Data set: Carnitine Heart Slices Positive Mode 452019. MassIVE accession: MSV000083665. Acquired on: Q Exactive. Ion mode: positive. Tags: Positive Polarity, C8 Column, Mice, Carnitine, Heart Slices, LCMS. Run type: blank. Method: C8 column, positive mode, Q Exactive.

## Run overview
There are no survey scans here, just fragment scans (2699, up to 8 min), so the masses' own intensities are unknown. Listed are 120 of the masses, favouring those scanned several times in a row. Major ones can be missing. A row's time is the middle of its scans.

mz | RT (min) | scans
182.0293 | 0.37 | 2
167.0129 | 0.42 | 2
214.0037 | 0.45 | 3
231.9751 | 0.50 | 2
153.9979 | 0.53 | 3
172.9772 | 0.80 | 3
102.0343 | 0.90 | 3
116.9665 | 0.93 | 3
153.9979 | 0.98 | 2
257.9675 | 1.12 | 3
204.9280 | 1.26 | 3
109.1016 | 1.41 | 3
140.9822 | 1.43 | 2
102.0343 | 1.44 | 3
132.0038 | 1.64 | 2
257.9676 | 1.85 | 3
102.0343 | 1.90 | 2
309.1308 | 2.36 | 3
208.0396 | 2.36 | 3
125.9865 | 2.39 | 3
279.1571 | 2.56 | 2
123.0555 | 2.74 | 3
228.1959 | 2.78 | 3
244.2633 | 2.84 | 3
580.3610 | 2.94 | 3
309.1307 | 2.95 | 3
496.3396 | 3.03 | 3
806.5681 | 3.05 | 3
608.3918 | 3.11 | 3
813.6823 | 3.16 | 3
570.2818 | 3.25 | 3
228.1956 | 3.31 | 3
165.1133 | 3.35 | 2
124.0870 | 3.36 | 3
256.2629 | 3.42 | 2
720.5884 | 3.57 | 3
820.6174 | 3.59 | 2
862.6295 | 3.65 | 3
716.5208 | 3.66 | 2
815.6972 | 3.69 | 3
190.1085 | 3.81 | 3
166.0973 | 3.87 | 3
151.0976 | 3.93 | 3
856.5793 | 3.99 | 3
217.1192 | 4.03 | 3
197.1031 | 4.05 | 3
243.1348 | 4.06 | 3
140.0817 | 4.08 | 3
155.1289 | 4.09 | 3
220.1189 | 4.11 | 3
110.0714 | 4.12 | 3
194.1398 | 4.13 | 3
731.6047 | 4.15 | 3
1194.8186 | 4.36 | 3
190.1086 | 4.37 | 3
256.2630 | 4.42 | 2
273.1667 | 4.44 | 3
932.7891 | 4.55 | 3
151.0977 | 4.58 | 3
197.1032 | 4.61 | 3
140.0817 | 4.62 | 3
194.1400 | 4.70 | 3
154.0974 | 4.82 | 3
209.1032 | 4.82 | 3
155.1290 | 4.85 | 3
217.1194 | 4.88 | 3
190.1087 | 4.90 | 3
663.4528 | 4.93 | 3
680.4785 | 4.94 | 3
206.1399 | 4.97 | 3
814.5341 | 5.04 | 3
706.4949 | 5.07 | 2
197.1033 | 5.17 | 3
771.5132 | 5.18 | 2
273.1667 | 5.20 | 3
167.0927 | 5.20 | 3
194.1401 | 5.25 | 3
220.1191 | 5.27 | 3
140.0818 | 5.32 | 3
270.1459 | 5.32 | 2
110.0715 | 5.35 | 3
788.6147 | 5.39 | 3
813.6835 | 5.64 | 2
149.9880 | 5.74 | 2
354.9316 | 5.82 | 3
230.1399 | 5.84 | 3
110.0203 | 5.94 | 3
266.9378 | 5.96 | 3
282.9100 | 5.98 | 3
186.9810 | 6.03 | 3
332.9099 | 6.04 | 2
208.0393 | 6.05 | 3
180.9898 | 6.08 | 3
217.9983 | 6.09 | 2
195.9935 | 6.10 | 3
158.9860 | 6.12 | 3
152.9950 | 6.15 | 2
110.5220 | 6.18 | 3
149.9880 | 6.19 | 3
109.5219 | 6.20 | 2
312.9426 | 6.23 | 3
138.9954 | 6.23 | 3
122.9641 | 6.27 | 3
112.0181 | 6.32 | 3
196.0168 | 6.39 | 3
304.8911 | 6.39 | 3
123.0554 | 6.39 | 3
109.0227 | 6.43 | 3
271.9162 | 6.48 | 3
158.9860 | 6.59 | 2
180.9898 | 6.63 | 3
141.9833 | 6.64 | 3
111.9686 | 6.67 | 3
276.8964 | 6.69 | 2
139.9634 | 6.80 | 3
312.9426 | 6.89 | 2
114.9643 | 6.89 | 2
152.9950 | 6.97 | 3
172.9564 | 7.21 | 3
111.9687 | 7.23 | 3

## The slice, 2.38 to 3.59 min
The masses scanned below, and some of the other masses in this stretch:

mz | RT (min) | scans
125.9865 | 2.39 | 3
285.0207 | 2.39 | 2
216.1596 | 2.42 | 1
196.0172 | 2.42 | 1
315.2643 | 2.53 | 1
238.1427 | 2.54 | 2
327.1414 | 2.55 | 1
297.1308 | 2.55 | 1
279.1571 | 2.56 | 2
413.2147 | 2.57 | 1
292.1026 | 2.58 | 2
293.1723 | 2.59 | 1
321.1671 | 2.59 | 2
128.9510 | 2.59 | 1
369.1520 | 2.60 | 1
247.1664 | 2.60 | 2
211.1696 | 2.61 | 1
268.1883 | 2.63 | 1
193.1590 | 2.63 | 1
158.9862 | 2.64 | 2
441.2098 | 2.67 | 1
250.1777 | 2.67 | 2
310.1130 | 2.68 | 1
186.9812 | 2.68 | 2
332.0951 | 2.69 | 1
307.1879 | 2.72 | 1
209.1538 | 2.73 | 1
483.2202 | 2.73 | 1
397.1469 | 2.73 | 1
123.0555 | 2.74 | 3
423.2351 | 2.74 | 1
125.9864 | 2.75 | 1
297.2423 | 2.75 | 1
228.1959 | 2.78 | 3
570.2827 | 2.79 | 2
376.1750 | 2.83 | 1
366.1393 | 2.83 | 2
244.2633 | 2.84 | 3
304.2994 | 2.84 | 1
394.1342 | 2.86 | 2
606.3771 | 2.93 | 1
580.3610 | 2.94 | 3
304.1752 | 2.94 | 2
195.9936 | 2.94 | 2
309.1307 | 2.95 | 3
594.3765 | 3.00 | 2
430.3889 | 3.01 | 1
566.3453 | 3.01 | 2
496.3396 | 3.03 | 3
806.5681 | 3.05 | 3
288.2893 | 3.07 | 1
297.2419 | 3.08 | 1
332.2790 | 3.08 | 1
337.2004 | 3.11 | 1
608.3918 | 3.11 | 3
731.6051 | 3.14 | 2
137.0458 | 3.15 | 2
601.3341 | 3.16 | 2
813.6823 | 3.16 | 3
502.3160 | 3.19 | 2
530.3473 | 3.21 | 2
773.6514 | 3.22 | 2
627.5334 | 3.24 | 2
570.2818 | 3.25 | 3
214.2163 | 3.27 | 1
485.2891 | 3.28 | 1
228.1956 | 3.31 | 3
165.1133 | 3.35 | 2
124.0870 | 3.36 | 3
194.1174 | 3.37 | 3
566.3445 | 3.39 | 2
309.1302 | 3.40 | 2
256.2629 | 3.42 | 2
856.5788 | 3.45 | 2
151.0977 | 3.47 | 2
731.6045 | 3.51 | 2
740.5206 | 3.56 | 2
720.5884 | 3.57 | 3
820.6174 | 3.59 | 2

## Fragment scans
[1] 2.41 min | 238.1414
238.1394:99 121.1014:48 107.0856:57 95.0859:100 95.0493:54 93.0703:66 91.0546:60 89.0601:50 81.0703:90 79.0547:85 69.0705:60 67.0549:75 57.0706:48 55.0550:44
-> Small ions: 95.0859 C7H11+, 89.0601 C4H9O2+, 81.0703 C6H9+, 69.0705 C5H9+, 67.0549 C5H7+, 57.0706 C4H9+, 55.0550 C4H7+. Formula: undetermined. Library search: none.

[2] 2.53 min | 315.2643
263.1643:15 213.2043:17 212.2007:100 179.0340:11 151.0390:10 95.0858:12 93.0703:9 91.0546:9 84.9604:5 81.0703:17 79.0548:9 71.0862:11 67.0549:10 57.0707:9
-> Likely formula C17H34N2O3 ([M+H]+, ion C17H35N2O3+).
Peaks:
  212.2007 = C13H26NO+
  95.0858 = C7H11+
  93.0703 = C7H9+
  91.0546 = C7H7+
  81.0703 = C6H9+
  79.0548 = C6H7+
  71.0862 = C5H11+
  67.0549 = C5H7+
  57.0707 = C4H9+
Ranked candidates:
  2-[3-(decanoylamino)propyl-dimethylazaniumyl]acetate, CCCCCCCCCC(=O)NCCC[N+](C)(C)CC(=O)[O-] as [M+H]+: 39%
  carboxymethyl-[3-(decanoylamino)propyl]-dimethylazanium, CCCCCCCCCC(=O)NCCC[N+](C)(C)CC(=O)O as [M]+: 18%
  not listed: 43%

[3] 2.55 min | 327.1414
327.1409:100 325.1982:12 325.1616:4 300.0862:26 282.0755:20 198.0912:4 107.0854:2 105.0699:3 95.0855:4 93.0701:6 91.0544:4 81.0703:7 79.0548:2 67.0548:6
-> Small ions: 107.0854 C8H11+, 105.0699 C8H9+, 95.0855 C7H11+, 93.0701 C7H9+, 91.0544 C7H7+, 81.0703 C6H9+, 79.0548 C6H7+, 67.0548 C5H7+. Formula: undetermined. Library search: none.

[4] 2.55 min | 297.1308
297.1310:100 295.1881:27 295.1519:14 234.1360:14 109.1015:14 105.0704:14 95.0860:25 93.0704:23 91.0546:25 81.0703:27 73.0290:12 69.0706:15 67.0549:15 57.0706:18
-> The ion is C13H22NaO6+. Another ion of the same compound would help confirm this.
Peaks:
  297.1310 = C13H22NaO6+ (precursor)
  109.1015 = C8H13+
  105.0704 = C8H9+
  95.0860 = C7H11+
  93.0704 = C7H9+
  91.0546 = C7H7+
  81.0703 = C6H9+
  73.0290 = C3H5O2+
  69.0706 = C5H9+
  67.0549 = C5H7+
  57.0706 = C4H9+

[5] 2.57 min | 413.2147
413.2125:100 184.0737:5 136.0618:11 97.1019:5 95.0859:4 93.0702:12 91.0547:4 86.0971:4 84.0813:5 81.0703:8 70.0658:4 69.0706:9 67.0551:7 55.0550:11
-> Small ions: 97.1019 C7H13+, 95.0859 C7H11+, 93.0702 C7H9+, 91.0547 C7H7+, 86.0971 C5H12N+, 84.0813 C5H10N+, 81.0703 C6H9+, 70.0658 C4H8N+, 69.0706 C5H9+, 67.0551 C5H7+, 55.0550 C4H7+. Formula: undetermined. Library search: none.

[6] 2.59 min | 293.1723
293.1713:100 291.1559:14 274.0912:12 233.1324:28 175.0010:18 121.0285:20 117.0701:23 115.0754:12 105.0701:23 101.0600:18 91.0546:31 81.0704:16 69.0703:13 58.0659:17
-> Small ions: 101.0600 C5H9O2+, 91.0546 C7H7+, 81.0704 C6H9+, 69.0703 C5H9+, 58.0659 C3H8N+. Formula: undetermined. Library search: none.

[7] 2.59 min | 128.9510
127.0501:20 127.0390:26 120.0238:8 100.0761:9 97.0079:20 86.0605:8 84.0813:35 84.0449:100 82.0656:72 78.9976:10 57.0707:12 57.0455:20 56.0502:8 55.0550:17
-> Formula: undetermined. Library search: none.

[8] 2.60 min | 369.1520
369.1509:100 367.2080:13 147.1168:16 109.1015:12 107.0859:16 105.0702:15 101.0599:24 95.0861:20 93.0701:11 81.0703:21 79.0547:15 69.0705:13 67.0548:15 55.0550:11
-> Small ions: 147.1168 C11H15+, 109.1015 C8H13+, 107.0859 C8H11+, 105.0702 C8H9+, 101.0599 C5H9O2+, 95.0861 C7H11+, 93.0701 C7H9+, 81.0703 C6H9+, 79.0547 C6H7+, 69.0705 C5H9+, 67.0548 C5H7+, 55.0550 C4H7+. Formula: undetermined. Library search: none.

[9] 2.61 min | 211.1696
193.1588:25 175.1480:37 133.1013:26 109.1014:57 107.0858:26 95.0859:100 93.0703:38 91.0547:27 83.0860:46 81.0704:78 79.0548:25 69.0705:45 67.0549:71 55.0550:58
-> Likely the lipid FA 13:1;O (C13H24O3, [M+H-H2O]+).
Peaks:
  193.1588 = C13H21O+ (loss of H2O)
  175.1480 = C13H19+ (loss of 2 H2O)
  133.1013 = C10H13+
  109.1014 = C8H13+
  107.0858 = C8H11+
  95.0859 = C7H11+
  93.0703 = C7H9+
  91.0547 = C7H7+
  83.0860 = C6H11+
  81.0704 = C6H9+
  79.0548 = C6H7+
  69.0705 = C5H9+
  67.0549 = C5H7+
  55.0550 = C4H7+

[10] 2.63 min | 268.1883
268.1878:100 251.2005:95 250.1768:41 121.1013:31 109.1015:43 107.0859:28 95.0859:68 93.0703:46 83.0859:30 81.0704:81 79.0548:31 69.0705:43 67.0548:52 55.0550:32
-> Small ions: 83.0859 C6H11+, 69.0705 C5H9+, 67.0548 C5H7+, 55.0550 C4H7+. Formula: undetermined. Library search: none.

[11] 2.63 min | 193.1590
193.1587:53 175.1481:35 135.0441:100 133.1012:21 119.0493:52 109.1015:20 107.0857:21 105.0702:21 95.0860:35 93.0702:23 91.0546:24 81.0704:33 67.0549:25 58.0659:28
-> Appears at about the same time as scan 9, and together they fit one molecule, C13H24O3, as [M+H-H2O]+ there and [M+H-2H2O]+ here. So this ion is probably C13H21O+.
Peaks:
  193.1587 = C13H21O+ (precursor)
  175.1481 = C13H19+ (loss of H2O)
  133.1012 = C10H13+ (loss of C3H8O)
  109.1015 = C8H13+ (loss of C5H8O)
  107.0857 = C8H11+ (loss of C5H10O)
  105.0702 = C8H9+ (loss of C5H12O)
  95.0860 = C7H11+ (loss of C6H10O)
  93.0702 = C7H9+
  91.0546 = C7H7+
  81.0704 = C6H9+
  67.0549 = C5H7+

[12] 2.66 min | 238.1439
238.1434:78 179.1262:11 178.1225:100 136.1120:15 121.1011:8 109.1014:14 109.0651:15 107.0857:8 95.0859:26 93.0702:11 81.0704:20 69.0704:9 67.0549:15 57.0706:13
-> Tentative composition C13H20NO3+.
Peaks:
  238.1434 = C13H20NO3+ (precursor)
  178.1225 = C11H16NO+ (loss of C2H4O2)
  136.1120 = C9H14N+
  121.1011 = C9H13+
  109.1014 = C8H13+
  109.0651 = C7H9O+
  107.0857 = C8H11+
  95.0859 = C7H11+
  93.0702 = C7H9+
  81.0704 = C6H9+
  69.0704 = C5H9+
  67.0549 = C5H7+
  57.0706 = C4H9+

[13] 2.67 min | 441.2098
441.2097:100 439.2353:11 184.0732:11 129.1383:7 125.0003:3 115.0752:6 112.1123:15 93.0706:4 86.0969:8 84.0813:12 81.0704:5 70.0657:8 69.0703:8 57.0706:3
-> Small ions: 129.1383 C7H17N2+, 112.1123 C7H14N+, 93.0706 C7H9+, 86.0969 C5H12N+, 84.0813 C5H10N+, 81.0704 C6H9+, 70.0657 C4H8N+, 69.0703 C5H9+, 57.0706 C4H9+. Formula: undetermined. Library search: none.

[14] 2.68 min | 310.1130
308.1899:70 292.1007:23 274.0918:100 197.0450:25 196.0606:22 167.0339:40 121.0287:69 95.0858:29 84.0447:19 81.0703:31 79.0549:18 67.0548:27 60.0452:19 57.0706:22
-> [M+H]+ of C11H19NO9; a weak lead is N-acetylneuraminate, CC(=O)NC1C(O)CC(O)(C(=O)O)OC1C(O)C(O)CO or something close to it.
Peaks:
  274.0918 = C11H16NO7+ (loss of 2 H2O)
  197.0450 = C9H9O5+
  196.0606 = C9H10NO4+
  167.0339 = C8H7O4+
  121.0287 = C7H5O2+
  95.0858 = C7H11+
  84.0447 = C4H6NO+
  81.0703 = C6H9+
  79.0549 = C6H7+
  67.0548 = C5H7+
  60.0452 = C2H6NO+
  57.0706 = C4H9+
Ranked candidates for C11H19NO9 [M+H]+:
  N-acetylneuraminate, CC(=O)NC1C(O)CC(O)(C(=O)O)OC1C(O)C(O)CO: 28%
  Aceneuramic acid, CC(=O)NC(C(O)CC(=O)C(=O)O)C(O)C(O)C(O)CO: 21%
  CC(=O)NC(C(O)C(O)CO)C1OC(O)(C(=O)O)CC1O: 8%
  CC(=O)NC1C(O)CC2(OC1C(O)C(O)CO)OC2(O)O: 6%
  CC(=O)NC1C(O)CC(O)(OC=O)OC1C(O)C(O)CO: 3%
  not listed: 34%

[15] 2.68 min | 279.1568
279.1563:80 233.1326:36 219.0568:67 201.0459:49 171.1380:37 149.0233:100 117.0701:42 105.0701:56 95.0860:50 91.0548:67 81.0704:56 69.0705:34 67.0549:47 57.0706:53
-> Small ions: 95.0860 C7H11+, 81.0704 C6H9+, 69.0705 C5H9+, 67.0549 C5H7+, 57.0706 C4H9+. Formula: undetermined. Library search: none.

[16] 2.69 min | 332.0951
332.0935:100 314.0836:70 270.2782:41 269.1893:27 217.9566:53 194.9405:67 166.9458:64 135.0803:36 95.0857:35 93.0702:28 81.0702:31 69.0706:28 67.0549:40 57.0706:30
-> Appears at about the same time as scan 14, and the two masses fit one molecule, C11H19NO9, as [M+H]+ there and [M+Na]+ here. Going by this scan only: Small ions: 95.0857 C7H11+, 93.0702 C7H9+, 81.0702 C6H9+, 69.0706 C5H9+, 67.0549 C5H7+, 57.0706 C4H9+. Formula: undetermined. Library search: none.

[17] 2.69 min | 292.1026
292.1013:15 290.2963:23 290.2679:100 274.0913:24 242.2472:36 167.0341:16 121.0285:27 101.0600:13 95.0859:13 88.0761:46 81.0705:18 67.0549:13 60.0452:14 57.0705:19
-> Likely formula C11H17NO8 ([M+H]+, ion C11H18NO8+).
Peaks:
  292.1013 = C11H18NO8+ (precursor)
  167.0341 = C8H7O4+
  121.0285 = C7H5O2+
  101.0600 = C5H9O2+
  95.0859 = C7H11+
  88.0761 = C4H10NO+
  81.0705 = C6H9+
  67.0549 = C5H7+
  60.0452 = C2H6NO+
  57.0705 = C4H9+
Ranked candidates:
  5-N-Acetyl-2-deoxy-2,3-didehydro-neuraminic acid, CC(=O)NC1C(O)C=C(C(=O)O)OC1C(O)C(O)CO as [M+H]+: 21%
  N-acetylneuraminate, CC(=O)NC1C(O)CC(O)(C(=O)O)OC1C(O)C(O)CO as [M+H-H2O]+: 18%
  CC(=O)NC1C2CC(O)(OC1C(O)C(O)CO)C(=O)O2 as [M+H]+: 10%
  N-acetyl-2,7-anhydro-alpha-neuraminic acid, CC(=O)NC1C(O)CC2(C(=O)O)OC(C(O)CO)C1O2 as [M+H]+: 4%
  CC(=O)NC1C=C(C(=O)O)OC(C(O)C(O)CO)C1O as [M+H]+: 4%
  not listed: 43%

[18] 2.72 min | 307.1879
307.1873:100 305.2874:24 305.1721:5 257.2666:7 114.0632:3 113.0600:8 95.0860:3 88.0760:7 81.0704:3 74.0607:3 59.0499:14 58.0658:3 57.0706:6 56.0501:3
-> The ion is C16H28NaO4+. This scan alone may not settle the call.

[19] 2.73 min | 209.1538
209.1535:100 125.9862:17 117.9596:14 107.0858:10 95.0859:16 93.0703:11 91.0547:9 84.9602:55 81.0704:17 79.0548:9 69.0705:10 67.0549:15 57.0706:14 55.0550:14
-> The ion is C13H21O2+.
Peaks:
  209.1535 = C13H21O2+ (precursor)
  107.0858 = C8H11+
  95.0859 = C7H11+
  93.0703 = C7H9+
  91.0547 = C7H7+
  81.0704 = C6H9+
  79.0548 = C6H7+
  69.0705 = C5H9+
  67.0549 = C5H7+
  57.0706 = C4H9+
  55.0550 = C4H7+

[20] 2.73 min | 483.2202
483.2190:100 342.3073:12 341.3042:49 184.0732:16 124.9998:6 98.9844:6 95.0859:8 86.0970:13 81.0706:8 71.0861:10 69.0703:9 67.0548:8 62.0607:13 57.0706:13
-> Small ions: 95.0859 C7H11+, 86.0970 C5H12N+, 81.0706 C6H9+, 71.0861 C5H11+, 69.0703 C5H9+, 67.0548 C5H7+, 62.0607 C2H8NO+, 57.0706 C4H9+. Formula: undetermined. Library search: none.

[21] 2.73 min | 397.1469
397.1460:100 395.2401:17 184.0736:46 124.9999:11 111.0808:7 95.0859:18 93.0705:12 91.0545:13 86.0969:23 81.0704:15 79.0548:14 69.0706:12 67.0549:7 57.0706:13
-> Small ions: 111.0808 C7H11O+, 95.0859 C7H11+, 93.0705 C7H9+, 91.0545 C7H7+, 86.0969 C5H12N+, 81.0704 C6H9+, 79.0548 C6H7+, 69.0706 C5H9+, 67.0549 C5H7+, 57.0706 C4H9+. Formula: undetermined. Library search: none.

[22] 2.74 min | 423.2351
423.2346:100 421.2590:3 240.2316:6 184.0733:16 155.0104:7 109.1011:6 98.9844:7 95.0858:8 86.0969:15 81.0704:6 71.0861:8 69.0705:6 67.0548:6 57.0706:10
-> Small ions: 109.1011 C8H13+, 95.0858 C7H11+, 86.0969 C5H12N+, 81.0704 C6H9+, 71.0861 C5H11+, 69.0705 C5H9+, 67.0548 C5H7+, 57.0706 C4H9+. Formula: undetermined. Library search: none.

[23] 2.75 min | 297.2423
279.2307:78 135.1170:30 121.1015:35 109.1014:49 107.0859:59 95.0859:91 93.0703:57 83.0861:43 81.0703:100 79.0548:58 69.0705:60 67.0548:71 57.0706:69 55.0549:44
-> Tentatively the lipid FA 18:1;O2 (C18H34O4, [M+H-H2O]+).
Peaks:
  135.1170 = C10H15+
  121.1015 = C9H13+
  109.1014 = C8H13+
  107.0859 = C8H11+
  95.0859 = C7H11+
  93.0703 = C7H9+
  83.0861 = C6H11+
  81.0703 = C6H9+
  79.0548 = C6H7+
  69.0705 = C5H9+
  67.0548 = C5H7+
  57.0706 = C4H9+
  55.0549 = C4H7+

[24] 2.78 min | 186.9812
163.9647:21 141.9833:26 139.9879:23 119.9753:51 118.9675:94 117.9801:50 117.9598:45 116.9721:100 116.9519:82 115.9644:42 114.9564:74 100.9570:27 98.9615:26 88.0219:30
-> Likely inorganic or metal-containing ion.

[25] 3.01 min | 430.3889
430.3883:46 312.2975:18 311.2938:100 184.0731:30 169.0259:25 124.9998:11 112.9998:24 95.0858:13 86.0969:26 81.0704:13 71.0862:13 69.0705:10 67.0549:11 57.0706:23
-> Tentative composition C25H52NO4+.
Peaks:
  430.3883 = C25H52NO4+ (precursor)
  311.2938 = C20H39O2+
  95.0858 = C7H11+
  86.0969 = C5H12N+
  81.0704 = C6H9+
  71.0862 = C5H11+
  69.0705 = C5H9+
  67.0549 = C5H7+
  57.0706 = C4H9+

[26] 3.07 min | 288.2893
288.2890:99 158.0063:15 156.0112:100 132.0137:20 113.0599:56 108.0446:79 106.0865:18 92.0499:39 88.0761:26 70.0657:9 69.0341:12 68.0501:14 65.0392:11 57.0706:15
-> The ion is C17H38NO2+.

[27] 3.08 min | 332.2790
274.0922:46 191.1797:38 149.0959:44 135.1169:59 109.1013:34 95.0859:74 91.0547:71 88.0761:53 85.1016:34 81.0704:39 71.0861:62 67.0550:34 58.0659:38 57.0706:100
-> Tentative composition C18H38NO4+.
Peaks:
  149.0959 = C10H13O+
  135.1169 = C10H15+
  109.1013 = C8H13+
  95.0859 = C7H11+
  91.0547 = C7H7+
  85.1016 = C6H13+
  81.0704 = C6H9+
  71.0861 = C5H11+
  67.0550 = C5H7+
  57.0706 = C4H9+

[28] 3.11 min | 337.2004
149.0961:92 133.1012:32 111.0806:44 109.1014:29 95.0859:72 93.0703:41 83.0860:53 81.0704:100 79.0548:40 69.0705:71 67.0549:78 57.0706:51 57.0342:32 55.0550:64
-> Likely formula C19H28O5 ([M+H]+, ion C19H29O5+).
Peaks:
  149.0961 = C10H13O+
  133.1012 = C10H13+
  111.0806 = C7H11O+
  109.1014 = C8H13+
  95.0859 = C7H11+
  93.0703 = C7H9+
  83.0860 = C6H11+
  81.0704 = C6H9+
  79.0548 = C6H7+
  69.0705 = C5H9+
  67.0549 = C5H7+
  57.0706 = C4H9+
  57.0342 = C3H5O+
  55.0550 = C4H7+

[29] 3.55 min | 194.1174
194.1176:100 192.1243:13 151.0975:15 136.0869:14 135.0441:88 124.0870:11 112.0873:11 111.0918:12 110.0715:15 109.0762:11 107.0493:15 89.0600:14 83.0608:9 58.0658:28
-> Likely formula C11H15NO2 ([M+H]+, ion C11H16NO2+).
Peaks:
  194.1176 = C11H16NO2+ (precursor)
  135.0441 = C8H7O2+ (loss of C3H9N)
  107.0493 = C7H7O+ (loss of C4H9NO)
  58.0658 = C3H8N+

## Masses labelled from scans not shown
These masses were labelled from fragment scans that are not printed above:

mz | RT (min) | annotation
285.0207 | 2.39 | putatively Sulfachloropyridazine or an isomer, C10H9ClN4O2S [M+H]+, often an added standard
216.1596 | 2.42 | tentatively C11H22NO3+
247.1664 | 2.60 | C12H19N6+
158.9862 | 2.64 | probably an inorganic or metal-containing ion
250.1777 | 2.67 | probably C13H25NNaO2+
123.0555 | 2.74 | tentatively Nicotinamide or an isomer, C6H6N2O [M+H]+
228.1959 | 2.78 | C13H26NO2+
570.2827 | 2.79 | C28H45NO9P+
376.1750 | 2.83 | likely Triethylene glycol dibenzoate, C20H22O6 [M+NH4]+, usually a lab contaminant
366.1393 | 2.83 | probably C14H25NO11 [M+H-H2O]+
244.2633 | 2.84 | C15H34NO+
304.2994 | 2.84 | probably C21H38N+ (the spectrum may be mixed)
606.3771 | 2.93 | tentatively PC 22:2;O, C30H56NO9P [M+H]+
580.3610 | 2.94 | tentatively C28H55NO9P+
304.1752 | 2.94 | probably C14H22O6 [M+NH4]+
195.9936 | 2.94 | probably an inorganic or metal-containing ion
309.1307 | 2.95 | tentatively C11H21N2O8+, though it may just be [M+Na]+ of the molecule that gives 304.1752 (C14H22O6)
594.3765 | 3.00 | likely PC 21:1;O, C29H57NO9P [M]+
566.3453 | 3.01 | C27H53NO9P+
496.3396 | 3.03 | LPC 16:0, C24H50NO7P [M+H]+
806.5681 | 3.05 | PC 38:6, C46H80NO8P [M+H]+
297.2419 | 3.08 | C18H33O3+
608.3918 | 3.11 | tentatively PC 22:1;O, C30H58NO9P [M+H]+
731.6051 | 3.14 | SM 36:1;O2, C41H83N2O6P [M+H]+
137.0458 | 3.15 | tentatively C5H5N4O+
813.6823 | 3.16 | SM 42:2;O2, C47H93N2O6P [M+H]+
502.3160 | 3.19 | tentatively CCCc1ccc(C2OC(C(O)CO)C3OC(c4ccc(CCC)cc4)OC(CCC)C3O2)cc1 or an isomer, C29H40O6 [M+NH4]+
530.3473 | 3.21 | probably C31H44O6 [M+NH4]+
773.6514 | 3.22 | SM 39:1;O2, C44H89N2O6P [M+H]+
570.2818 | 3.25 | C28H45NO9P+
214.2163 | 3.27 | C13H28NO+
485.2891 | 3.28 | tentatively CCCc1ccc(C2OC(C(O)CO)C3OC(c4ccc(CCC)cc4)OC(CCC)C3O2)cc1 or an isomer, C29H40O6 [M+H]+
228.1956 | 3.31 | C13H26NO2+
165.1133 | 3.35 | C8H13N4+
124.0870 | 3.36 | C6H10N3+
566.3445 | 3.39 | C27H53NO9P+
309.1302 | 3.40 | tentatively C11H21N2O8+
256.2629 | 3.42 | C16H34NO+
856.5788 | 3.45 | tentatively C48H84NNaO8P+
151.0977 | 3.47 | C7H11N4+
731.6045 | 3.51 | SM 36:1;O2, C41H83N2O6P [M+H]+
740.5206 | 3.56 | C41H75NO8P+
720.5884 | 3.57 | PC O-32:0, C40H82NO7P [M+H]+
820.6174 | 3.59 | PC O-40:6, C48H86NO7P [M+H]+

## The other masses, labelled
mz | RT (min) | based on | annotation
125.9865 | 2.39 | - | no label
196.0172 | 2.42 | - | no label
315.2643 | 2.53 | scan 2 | probably C17H34N2O3 [M+H]+
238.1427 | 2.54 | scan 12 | tentatively C13H20NO3+
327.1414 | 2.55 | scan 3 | no label
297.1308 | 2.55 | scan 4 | probably C13H22NaO6+
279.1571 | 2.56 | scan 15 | no label
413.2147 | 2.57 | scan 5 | no label
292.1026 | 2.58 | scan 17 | probably C11H17NO8 [M+H]+
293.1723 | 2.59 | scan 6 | no label
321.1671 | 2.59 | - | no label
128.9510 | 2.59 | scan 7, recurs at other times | no label (perhaps background, or a peak's tail)
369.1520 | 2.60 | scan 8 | no label
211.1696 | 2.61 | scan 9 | likely FA 13:1;O, C13H24O3 [M+H-H2O]+
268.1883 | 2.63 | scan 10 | no label
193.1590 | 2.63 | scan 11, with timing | probably [M+H-2H2O]+ of the molecule that gives 211.1696 (likely FA 13:1;O)
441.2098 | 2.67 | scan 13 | no label
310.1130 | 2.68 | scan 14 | tentatively N-acetylneuraminate or an isomer, C11H19NO9 [M+H]+
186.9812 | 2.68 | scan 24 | probably an inorganic or metal-containing ion
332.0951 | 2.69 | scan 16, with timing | probably [M+Na]+ of the molecule that gives 310.1130 (tentatively N-acetylneuraminate or an isomer)
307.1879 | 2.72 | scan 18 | probably C16H28NaO4+
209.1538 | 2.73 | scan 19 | C13H21O2+
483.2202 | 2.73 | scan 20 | no label
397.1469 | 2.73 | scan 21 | no label
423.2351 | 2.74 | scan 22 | no label
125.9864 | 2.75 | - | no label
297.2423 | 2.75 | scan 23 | tentatively FA 18:1;O2, C18H34O4 [M+H-H2O]+
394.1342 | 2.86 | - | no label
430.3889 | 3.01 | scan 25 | tentatively C25H52NO4+
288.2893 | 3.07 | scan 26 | probably C17H38NO2+
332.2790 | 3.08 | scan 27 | tentatively C18H38NO4+
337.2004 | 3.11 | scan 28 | probably C19H28O5 [M+H]+
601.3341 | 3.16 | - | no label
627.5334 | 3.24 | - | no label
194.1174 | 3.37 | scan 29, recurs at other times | probably C11H15NO2 [M+H]+ (perhaps background, or a peak's tail)

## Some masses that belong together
- At 2.61 min, 2 masses probably come from one molecule, likely FA 13:1;O (C13H24O3): 211.1696 [M+H-H2O]+ and 193.1590 [M+H-2H2O]+.
- At 2.68 min, 2 masses probably come from one molecule, tentatively N-acetylneuraminate or an isomer (C11H19NO9): 310.1130 [M+H]+ and 332.0951 [M+Na]+.